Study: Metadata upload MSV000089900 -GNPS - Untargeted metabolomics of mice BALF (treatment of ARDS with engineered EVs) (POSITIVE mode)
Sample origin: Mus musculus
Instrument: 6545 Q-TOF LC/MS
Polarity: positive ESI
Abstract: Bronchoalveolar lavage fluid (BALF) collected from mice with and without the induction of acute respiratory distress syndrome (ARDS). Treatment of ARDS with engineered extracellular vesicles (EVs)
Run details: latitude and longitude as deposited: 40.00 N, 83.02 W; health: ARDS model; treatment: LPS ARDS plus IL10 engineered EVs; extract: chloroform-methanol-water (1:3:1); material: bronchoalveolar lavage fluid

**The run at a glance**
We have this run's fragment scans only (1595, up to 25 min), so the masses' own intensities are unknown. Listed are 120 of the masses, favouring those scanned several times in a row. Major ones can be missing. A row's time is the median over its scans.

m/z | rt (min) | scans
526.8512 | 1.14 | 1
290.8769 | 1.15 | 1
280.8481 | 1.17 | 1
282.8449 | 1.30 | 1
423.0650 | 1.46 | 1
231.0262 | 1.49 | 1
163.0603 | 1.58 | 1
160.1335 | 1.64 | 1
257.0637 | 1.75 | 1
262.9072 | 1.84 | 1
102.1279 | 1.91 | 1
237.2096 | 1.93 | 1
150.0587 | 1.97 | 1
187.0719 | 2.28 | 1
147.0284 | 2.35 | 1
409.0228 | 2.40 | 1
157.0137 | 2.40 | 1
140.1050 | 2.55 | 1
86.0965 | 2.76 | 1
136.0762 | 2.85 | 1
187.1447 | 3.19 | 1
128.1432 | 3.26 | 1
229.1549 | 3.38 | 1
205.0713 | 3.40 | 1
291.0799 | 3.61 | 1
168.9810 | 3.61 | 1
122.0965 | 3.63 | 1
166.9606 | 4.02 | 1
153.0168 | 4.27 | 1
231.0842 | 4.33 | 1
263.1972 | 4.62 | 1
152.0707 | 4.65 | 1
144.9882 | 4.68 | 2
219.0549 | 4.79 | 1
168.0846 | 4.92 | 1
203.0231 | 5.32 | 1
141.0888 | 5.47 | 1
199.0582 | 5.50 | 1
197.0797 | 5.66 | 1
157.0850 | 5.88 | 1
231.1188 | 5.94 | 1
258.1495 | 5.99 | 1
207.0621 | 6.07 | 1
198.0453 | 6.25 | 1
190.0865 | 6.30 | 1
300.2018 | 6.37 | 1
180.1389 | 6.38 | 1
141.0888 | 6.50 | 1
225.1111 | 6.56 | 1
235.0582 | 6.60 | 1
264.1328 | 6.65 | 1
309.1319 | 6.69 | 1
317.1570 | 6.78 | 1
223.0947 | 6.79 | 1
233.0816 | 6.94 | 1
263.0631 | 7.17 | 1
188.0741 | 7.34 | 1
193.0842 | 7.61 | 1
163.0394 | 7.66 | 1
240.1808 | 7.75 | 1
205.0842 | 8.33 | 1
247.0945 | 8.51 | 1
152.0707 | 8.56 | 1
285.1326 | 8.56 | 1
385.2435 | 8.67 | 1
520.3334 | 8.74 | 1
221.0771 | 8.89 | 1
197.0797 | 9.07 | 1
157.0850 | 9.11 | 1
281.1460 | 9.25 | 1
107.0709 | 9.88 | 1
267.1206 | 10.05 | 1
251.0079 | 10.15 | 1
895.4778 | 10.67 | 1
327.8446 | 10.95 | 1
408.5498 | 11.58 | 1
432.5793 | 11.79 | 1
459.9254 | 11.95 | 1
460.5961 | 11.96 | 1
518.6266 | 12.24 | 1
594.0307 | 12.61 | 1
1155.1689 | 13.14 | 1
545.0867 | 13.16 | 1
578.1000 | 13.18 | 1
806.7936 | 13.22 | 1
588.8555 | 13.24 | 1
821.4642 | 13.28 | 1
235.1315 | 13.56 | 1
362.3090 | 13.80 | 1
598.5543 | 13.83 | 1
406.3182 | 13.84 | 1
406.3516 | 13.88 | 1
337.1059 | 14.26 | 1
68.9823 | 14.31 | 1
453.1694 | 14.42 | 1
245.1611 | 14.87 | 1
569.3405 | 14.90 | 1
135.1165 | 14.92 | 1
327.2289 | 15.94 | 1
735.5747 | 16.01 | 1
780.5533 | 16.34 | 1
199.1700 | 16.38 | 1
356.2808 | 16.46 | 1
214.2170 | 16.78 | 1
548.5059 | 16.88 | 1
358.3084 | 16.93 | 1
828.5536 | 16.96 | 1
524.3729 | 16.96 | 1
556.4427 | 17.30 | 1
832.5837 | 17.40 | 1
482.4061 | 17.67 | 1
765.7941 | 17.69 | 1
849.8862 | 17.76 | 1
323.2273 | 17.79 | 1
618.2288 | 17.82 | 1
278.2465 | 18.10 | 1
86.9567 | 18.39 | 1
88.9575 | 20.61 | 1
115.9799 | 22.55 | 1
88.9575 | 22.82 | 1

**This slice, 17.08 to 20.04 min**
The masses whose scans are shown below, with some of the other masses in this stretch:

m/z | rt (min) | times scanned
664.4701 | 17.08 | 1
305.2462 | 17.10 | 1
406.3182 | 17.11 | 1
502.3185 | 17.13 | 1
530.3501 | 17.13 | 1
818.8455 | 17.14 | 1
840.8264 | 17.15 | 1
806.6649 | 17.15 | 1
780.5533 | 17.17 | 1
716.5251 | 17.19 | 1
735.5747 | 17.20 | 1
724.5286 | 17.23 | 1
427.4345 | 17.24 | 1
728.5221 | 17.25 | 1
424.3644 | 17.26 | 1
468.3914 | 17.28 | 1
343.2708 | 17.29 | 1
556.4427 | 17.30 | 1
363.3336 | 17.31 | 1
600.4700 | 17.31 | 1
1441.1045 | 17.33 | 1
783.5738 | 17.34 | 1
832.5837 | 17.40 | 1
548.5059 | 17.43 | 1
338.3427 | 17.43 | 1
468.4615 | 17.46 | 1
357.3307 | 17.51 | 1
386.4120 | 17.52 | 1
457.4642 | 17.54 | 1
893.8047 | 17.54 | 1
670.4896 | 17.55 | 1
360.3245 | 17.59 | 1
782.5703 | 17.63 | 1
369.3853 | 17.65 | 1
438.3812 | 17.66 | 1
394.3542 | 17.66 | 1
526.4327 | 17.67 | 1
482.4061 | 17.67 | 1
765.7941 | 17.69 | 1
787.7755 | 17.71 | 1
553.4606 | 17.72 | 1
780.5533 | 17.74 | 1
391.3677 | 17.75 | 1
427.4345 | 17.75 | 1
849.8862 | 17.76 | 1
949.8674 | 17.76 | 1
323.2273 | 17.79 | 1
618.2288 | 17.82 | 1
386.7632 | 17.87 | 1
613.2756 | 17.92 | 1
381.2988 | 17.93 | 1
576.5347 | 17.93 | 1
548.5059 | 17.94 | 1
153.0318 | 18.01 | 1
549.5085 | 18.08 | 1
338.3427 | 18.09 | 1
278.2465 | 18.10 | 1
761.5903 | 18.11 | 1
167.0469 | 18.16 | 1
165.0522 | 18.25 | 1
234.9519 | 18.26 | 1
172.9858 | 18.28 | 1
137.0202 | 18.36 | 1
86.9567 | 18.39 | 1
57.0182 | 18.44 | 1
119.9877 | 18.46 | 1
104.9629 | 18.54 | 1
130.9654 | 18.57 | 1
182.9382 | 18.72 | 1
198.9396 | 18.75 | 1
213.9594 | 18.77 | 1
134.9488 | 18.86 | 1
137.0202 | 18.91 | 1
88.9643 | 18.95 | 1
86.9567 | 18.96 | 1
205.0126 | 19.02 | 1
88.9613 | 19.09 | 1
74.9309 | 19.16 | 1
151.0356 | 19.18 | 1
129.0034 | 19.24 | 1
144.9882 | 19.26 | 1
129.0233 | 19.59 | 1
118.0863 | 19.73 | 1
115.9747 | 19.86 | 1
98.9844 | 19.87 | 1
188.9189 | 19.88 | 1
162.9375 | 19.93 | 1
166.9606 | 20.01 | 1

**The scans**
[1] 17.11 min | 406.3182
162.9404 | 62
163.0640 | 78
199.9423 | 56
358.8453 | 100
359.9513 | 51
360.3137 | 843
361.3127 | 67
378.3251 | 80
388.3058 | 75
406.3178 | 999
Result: Neutral losses: CH2O2 to 360.3137.

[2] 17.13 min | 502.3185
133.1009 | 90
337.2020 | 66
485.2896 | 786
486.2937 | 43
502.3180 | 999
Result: Tentatively CCCc1ccc(C2OC(C(O)CO)C3OC(c4ccc(CCC)cc4)OC(CCC)C3O2)cc1 (C29H40O6, [M+NH4]+).
Possible structures for C29H40O6 [M+NH4]+ (probability):
- CCCc1ccc(C2OC(C(O)CO)C3OC(c4ccc(CCC)cc4)OC(CCC)C3O2)cc1, p=0.58
- not listed, p=0.42
Peak formulas, by exact mass:
- m/z 502.3180 precursor
- m/z 485.2896 C29H41O6+
- m/z 337.2020 C19H29O5+
- m/z 133.1009 C10H13+

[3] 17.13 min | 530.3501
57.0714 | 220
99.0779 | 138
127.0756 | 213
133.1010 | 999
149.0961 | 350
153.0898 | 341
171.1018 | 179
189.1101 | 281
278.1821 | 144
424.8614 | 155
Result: Best ion formula, uncertain: C31H48NO6+. This scan alone may not settle the call.
Peak formulas, by exact mass:
- m/z 171.1018 C9H15O3+
- m/z 149.0961 C10H13O+
- m/z 133.1010 C10H13+
- m/z 127.0756 C7H11O2+

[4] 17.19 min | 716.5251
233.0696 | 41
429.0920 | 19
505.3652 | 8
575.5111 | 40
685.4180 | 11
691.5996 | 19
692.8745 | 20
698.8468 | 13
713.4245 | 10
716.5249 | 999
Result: Likely the lipid PE 34:2 (C39H74NO8P, [M+H]+).

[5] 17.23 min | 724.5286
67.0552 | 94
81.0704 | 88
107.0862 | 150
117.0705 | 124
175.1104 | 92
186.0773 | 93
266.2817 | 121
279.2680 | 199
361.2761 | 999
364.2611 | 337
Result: Ion C41H75NO7P+, likely [M+H]+ of C41H74NO7P; structure open. Likely class: Glycerophospholipids.
Peak formulas, by exact mass:
- m/z 364.2611 C18H39NO4P+
- m/z 279.2680 C19H35O+
- m/z 186.0773 C8H12NO4+
- m/z 117.0705 C9H9+
- m/z 107.0862 C8H11+
- m/z 81.0704 C6H9+
- m/z 67.0552 C5H7+

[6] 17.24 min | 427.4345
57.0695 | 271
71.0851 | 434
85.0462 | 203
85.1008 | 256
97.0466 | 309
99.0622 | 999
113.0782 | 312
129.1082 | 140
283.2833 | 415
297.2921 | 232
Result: Unknown.

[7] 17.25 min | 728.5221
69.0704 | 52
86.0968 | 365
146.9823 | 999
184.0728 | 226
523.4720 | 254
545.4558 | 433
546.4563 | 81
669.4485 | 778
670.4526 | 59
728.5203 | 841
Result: Ion C38H76NNaO8P+, likely [M+Na]+ of C38H76NO8P; structure open. Likely class: Glycerophospholipids.
Peak formulas, by exact mass:
- m/z 728.5203 precursor
- m/z 669.4485 C35H67NaO8P+
- m/z 146.9823 C2H5NaO4P+
- m/z 86.0968 C5H12N+
- m/z 69.0704 C5H9+

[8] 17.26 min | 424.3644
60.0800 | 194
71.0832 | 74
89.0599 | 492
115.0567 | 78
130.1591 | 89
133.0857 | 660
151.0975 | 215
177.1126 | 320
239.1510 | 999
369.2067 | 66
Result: Ion formula C22H50NO6+; adduct and structure open.
Peak formulas, by exact mass:
- m/z 151.0975 C6H15O4+

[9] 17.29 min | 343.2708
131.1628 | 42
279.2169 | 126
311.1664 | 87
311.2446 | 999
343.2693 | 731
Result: Tentative formulas, best first: C17H35N4O3+ 0.11. Neutral losses: CH4O to 311.2446.

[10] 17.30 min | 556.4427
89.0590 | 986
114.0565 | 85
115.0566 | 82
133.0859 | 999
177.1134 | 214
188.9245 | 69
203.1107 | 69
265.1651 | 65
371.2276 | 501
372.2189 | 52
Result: [M+NH4]+ of C28H58O9; probably Octaethylene glycol monododecyl ether, CCCCCCCCCCCCOCCOCCOCCOCCOCCOCCOCCOCCO or a near isomer. Likely class: Organooxygen compounds.
Peak formulas, by exact mass:
- m/z 371.2276 C16H35O9+
- m/z 265.1651 C12H25O6+
- m/z 177.1134 C8H17O4+
- m/z 133.0859 C6H13O3+
- m/z 89.0590 C4H9O2+

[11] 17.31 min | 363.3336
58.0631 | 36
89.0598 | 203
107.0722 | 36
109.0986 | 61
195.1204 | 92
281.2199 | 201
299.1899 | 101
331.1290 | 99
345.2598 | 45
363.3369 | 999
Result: Best ion formula, uncertain: C21H44N2NaO+. This ion alone may not settle the call.

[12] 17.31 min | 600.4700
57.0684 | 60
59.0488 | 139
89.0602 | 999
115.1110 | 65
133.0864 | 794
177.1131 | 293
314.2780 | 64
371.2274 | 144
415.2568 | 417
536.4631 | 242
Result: Tentatively Polidocanol, CCCCCCCCCCCCOCCOCCOCCOCCOCCOCCOCCOCCOCCO or a related isomer (C30H62O10, [M+NH4]+). Likely class: Organooxygen compounds.
Peak formulas, by exact mass:
- m/z 415.2568 C18H39O10+
- m/z 371.2274 C16H35O9+
- m/z 177.1131 C8H17O4+
- m/z 133.0864 C6H13O3+
- m/z 115.1110 C7H15O+
- m/z 89.0602 C4H9O2+
- m/z 59.0488 C3H7O+

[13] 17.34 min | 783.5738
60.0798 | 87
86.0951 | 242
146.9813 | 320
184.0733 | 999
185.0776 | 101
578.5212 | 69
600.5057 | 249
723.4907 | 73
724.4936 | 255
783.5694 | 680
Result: Best ion formula, uncertain: C42H82NNaO8P+. Likely class: Glycerophospholipids. What was isolated is the M+1 isotope of that ion.

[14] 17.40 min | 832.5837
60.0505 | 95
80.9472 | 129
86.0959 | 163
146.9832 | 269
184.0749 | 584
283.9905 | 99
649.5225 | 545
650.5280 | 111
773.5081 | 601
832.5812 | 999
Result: Best ion formula, uncertain: C46H84NNaO8P+.
Peak formulas, by exact mass:
- m/z 832.5812 precursor
- m/z 773.5081 C43H75NaO8P+
- m/z 649.5225 C43H69O4+
- m/z 184.0749 C12H10NO+
- m/z 146.9832 C4H4O4P+
- m/z 86.0959 C5H12N+

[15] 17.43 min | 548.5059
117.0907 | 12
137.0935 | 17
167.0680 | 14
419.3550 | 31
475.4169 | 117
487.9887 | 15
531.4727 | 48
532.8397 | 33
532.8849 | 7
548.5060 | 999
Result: Tentatively Irganox 1076, CCCCCCCCCCCCCCCCCCOC(=O)CCc1cc(C(C)(C)C)c(O)c(C(C)(C)C)c1 or a related isomer (C35H62O3, [M+NH4]+). Likely class: Fatty Acyls. This scan alone may not settle the call.
Peak formulas, by exact mass:
- m/z 548.5060 precursor
- m/z 475.4169 C31H55O3+
- m/z 419.3550 C27H47O3+
- m/z 117.0907 C6H13O2+

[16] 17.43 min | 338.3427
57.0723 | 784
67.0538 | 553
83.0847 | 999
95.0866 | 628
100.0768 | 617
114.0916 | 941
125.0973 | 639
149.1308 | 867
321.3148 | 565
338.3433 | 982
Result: Ion C22H44NO+, likely [M+H]+ of C22H43NO; structure open. Likely class: Fatty Acyls.
Peak formulas, by exact mass:
- m/z 338.3433 precursor
- m/z 321.3148 C22H41O+
- m/z 114.0916 C6H12NO+
- m/z 100.0768 C5H10NO+
- m/z 95.0866 C7H11+
- m/z 83.0847 C6H11+
- m/z 67.0538 C5H7+

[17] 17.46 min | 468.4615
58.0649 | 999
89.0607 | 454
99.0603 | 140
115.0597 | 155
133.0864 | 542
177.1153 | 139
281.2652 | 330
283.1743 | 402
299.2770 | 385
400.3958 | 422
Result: Neutral losses: C5H8 to 400.3958.

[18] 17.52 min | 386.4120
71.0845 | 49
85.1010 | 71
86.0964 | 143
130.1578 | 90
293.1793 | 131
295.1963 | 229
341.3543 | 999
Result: Tentative formulas, best first: C23H52N3O+ 0.16. Neutral losses: C2H7N to 341.3543.

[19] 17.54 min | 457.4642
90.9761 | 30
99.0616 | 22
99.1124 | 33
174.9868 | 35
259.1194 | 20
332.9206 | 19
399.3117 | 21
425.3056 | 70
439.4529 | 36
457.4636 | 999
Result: Neutral losses: H2O to 439.4529.

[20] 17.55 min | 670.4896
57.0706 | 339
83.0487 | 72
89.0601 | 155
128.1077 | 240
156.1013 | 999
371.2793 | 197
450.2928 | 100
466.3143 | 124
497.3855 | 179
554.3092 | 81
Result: Unassigned.

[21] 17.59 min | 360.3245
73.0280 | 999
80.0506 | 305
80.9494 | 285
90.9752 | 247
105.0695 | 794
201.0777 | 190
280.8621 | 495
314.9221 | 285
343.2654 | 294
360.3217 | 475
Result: Best ion formula, uncertain: C22H43NNaO+. This ion alone may not settle the call.

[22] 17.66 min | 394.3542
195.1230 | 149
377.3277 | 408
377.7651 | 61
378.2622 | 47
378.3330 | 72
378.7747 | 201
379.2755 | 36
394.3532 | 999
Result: Ion C21H48NO5+, likely [M+NH4]+ of C21H44O5; structure open. Likely class: Organooxygen compounds. This scan alone may not settle the call.
Possible structures for C21H44O5 [M+NH4]+ (probability):
- 2-[2-[2-(2-tridecoxyethoxy)ethoxy]ethoxy]ethanol, CCCCCCCCCCCCCOCCOCCOCCOCCO, p=0.12
- 2-[2-[2-(2-tridecan-7-yloxyethoxy)ethoxy]ethoxy]ethanol, CCCCCCC(CCCCCC)OCCOCCOCCOCCO, p=0.06
- CCCCCCCCCCCC(C)OCCOCCOCCOCCO (in silico), p=0.04
- not listed, p=0.78
Peak formulas, by exact mass:
- m/z 394.3532 precursor
- m/z 377.3277 C21H45O5+
- m/z 195.1230 C8H19O5+

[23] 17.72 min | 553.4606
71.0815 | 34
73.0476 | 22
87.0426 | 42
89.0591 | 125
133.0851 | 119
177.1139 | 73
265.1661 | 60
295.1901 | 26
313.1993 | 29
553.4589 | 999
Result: Ion formula C35H62NaO3+; adduct and structure open. This ion alone may not settle the call.

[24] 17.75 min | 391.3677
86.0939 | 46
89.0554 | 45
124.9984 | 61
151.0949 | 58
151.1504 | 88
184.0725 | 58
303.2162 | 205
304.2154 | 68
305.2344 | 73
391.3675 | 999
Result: Best ion formula, uncertain: C23H48N2NaO+. This ion alone may not settle the call.

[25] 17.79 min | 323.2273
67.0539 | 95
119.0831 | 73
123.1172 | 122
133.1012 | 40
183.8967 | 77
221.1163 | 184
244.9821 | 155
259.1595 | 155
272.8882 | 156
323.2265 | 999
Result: Unknown.

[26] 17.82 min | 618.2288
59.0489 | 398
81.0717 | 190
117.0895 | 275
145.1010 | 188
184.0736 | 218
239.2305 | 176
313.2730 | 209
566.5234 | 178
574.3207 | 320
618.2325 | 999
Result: Unassigned.

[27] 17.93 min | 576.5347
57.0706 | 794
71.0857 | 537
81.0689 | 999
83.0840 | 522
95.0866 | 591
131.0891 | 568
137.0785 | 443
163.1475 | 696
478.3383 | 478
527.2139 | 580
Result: Tentative formulas, best first: C37H70NO3+ 0.43.

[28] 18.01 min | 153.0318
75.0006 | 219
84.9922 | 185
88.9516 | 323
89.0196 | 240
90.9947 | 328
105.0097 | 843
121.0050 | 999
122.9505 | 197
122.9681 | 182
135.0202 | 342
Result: Best ion formula, uncertain: C4H10O4P+.
Peak formulas, by exact mass:
- m/z 135.0202 C4H8O3P+
- m/z 121.0050 C3H6O3P+

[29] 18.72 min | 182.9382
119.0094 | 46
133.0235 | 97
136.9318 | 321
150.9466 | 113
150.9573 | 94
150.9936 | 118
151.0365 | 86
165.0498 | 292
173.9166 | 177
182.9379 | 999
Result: Best ion formula, uncertain: C5H2ClNaO2P+.

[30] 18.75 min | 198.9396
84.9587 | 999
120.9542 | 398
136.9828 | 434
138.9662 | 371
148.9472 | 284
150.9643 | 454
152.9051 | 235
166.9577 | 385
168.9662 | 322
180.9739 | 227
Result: Reads as inorganic or metal-containing ion. This scan alone may not settle the call.

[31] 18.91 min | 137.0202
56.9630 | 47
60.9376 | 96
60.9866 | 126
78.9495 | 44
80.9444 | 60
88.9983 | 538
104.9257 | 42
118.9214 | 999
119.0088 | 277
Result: Reads as inorganic or metal-containing ion.

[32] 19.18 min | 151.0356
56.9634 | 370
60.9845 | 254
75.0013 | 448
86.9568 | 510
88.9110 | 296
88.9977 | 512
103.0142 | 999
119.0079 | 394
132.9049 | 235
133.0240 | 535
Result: Neutral losses: H2O to 133.0240, CH4O to 119.0079.

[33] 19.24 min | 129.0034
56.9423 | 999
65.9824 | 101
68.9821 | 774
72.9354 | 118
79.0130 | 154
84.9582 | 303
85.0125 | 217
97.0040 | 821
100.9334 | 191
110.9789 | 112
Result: Reads as inorganic or metal-containing ion.

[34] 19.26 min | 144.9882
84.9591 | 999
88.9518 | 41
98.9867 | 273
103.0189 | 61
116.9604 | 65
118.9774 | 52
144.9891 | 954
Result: Reads as inorganic or metal-containing ion.

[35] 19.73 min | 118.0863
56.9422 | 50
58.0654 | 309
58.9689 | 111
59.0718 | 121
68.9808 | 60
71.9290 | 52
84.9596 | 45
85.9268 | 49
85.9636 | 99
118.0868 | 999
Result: Ion formula C5H12NO2+; adduct and structure open.

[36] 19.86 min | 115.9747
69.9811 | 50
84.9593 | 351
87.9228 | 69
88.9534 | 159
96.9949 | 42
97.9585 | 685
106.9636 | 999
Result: Reads as inorganic or metal-containing ion.

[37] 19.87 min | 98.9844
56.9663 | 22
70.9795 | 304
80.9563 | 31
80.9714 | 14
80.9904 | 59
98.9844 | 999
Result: Reads as inorganic or metal-containing ion.

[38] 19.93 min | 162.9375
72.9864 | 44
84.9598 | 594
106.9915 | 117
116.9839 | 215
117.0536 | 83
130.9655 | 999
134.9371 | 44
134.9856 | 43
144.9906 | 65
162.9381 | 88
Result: Reads as inorganic or metal-containing ion.

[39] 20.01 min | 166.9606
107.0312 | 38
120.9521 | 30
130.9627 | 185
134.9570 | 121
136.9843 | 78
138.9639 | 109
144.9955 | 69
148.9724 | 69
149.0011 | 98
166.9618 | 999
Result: Reads as inorganic or metal-containing ion.

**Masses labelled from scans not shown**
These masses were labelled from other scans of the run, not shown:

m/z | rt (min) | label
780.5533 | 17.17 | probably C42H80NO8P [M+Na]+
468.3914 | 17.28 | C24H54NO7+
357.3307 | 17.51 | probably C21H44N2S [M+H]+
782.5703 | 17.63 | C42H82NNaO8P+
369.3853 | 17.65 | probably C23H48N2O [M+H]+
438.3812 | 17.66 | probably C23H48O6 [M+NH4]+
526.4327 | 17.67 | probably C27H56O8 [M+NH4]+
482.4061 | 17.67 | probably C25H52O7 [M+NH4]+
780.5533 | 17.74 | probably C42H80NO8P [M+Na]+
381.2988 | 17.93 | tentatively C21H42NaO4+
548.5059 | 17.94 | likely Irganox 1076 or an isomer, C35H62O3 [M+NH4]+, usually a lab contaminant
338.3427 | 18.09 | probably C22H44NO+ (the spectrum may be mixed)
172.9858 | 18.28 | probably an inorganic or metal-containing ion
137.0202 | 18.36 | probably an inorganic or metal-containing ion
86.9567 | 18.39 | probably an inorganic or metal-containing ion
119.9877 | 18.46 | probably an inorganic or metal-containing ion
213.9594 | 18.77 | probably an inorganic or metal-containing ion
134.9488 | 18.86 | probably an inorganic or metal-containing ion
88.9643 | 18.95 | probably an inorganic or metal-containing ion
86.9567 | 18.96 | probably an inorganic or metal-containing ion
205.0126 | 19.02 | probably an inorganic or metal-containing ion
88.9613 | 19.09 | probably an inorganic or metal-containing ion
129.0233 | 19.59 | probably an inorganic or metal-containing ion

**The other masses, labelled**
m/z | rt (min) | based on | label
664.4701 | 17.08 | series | likely an ethoxylated polymer, in a series 44.026 Da apart in neutral mass
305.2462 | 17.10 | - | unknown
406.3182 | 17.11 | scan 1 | unknown
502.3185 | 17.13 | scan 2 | tentatively CCCc1ccc(C2OC(C(O)CO)C3OC(c4ccc(CCC)cc4)OC(CCC)C3O2)cc1, C29H40O6 [M+NH4]+
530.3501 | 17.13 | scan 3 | tentatively C31H48NO6+
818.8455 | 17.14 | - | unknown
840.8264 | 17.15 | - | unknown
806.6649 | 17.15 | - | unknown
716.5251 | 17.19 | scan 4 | likely PE 34:2, C39H74NO8P [M+H]+
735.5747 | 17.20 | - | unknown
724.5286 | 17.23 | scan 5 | probably C41H74NO7P [M+H]+
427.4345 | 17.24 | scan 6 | unknown
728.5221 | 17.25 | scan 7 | probably C38H76NO8P [M+Na]+
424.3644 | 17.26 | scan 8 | C22H50NO6+
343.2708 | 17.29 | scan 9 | unknown
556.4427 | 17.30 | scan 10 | likely Octaethylene glycol monododecyl ether or an isomer, C28H58O9 [M+NH4]+, usually a lab contaminant
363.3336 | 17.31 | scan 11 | tentatively C21H44N2NaO+
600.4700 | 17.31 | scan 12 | tentatively Polidocanol or an isomer, C30H62O10 [M+NH4]+, usually a lab contaminant
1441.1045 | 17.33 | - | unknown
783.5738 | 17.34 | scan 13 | perhaps an isotope peak of C42H82NNaO8P+
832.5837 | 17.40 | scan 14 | tentatively C46H84NNaO8P+
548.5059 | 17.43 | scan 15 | tentatively Irganox 1076 or an isomer, C35H62O3 [M+NH4]+, usually a lab contaminant
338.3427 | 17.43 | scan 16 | probably C22H43NO [M+H]+
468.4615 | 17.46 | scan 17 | unknown
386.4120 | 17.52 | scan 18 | unknown
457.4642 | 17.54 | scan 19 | unknown
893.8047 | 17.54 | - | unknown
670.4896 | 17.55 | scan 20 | unknown
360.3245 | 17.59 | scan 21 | tentatively C22H43NNaO+
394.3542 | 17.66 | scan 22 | probably C21H44O5 [M+NH4]+
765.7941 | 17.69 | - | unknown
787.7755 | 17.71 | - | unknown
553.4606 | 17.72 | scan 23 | probably C35H62NaO3+
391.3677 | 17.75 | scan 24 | tentatively C23H48N2NaO+
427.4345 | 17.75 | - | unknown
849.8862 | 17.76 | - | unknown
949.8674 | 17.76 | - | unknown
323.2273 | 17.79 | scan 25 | unknown
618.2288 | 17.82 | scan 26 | unknown
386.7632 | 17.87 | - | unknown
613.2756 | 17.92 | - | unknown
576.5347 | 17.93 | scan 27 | unknown
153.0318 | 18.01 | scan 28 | tentatively C4H10O4P+
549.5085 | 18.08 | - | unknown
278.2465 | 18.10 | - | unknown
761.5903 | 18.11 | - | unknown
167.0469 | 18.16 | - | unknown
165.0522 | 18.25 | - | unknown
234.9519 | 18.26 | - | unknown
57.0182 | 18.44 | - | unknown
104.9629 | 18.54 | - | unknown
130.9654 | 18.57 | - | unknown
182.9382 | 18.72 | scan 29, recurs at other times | tentatively C5H2ClNaO2P+ (perhaps background, or a peak's tail)
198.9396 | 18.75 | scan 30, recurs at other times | probably an inorganic or metal-containing ion (perhaps background, or a peak's tail)
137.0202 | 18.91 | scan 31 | probably an inorganic or metal-containing ion
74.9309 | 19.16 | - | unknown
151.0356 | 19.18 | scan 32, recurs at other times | unknown (perhaps background, or a peak's tail)
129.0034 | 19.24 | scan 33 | probably an inorganic or metal-containing ion
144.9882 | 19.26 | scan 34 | probably an inorganic or metal-containing ion
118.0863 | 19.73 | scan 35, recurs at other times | probably C5H12NO2+ (perhaps background, or a peak's tail)
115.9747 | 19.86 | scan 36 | probably an inorganic or metal-containing ion
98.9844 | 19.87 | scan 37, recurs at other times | probably an inorganic or metal-containing ion (perhaps background, or a peak's tail)
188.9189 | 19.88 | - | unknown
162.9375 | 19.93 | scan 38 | probably an inorganic or metal-containing ion
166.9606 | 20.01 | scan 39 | probably an inorganic or metal-containing ion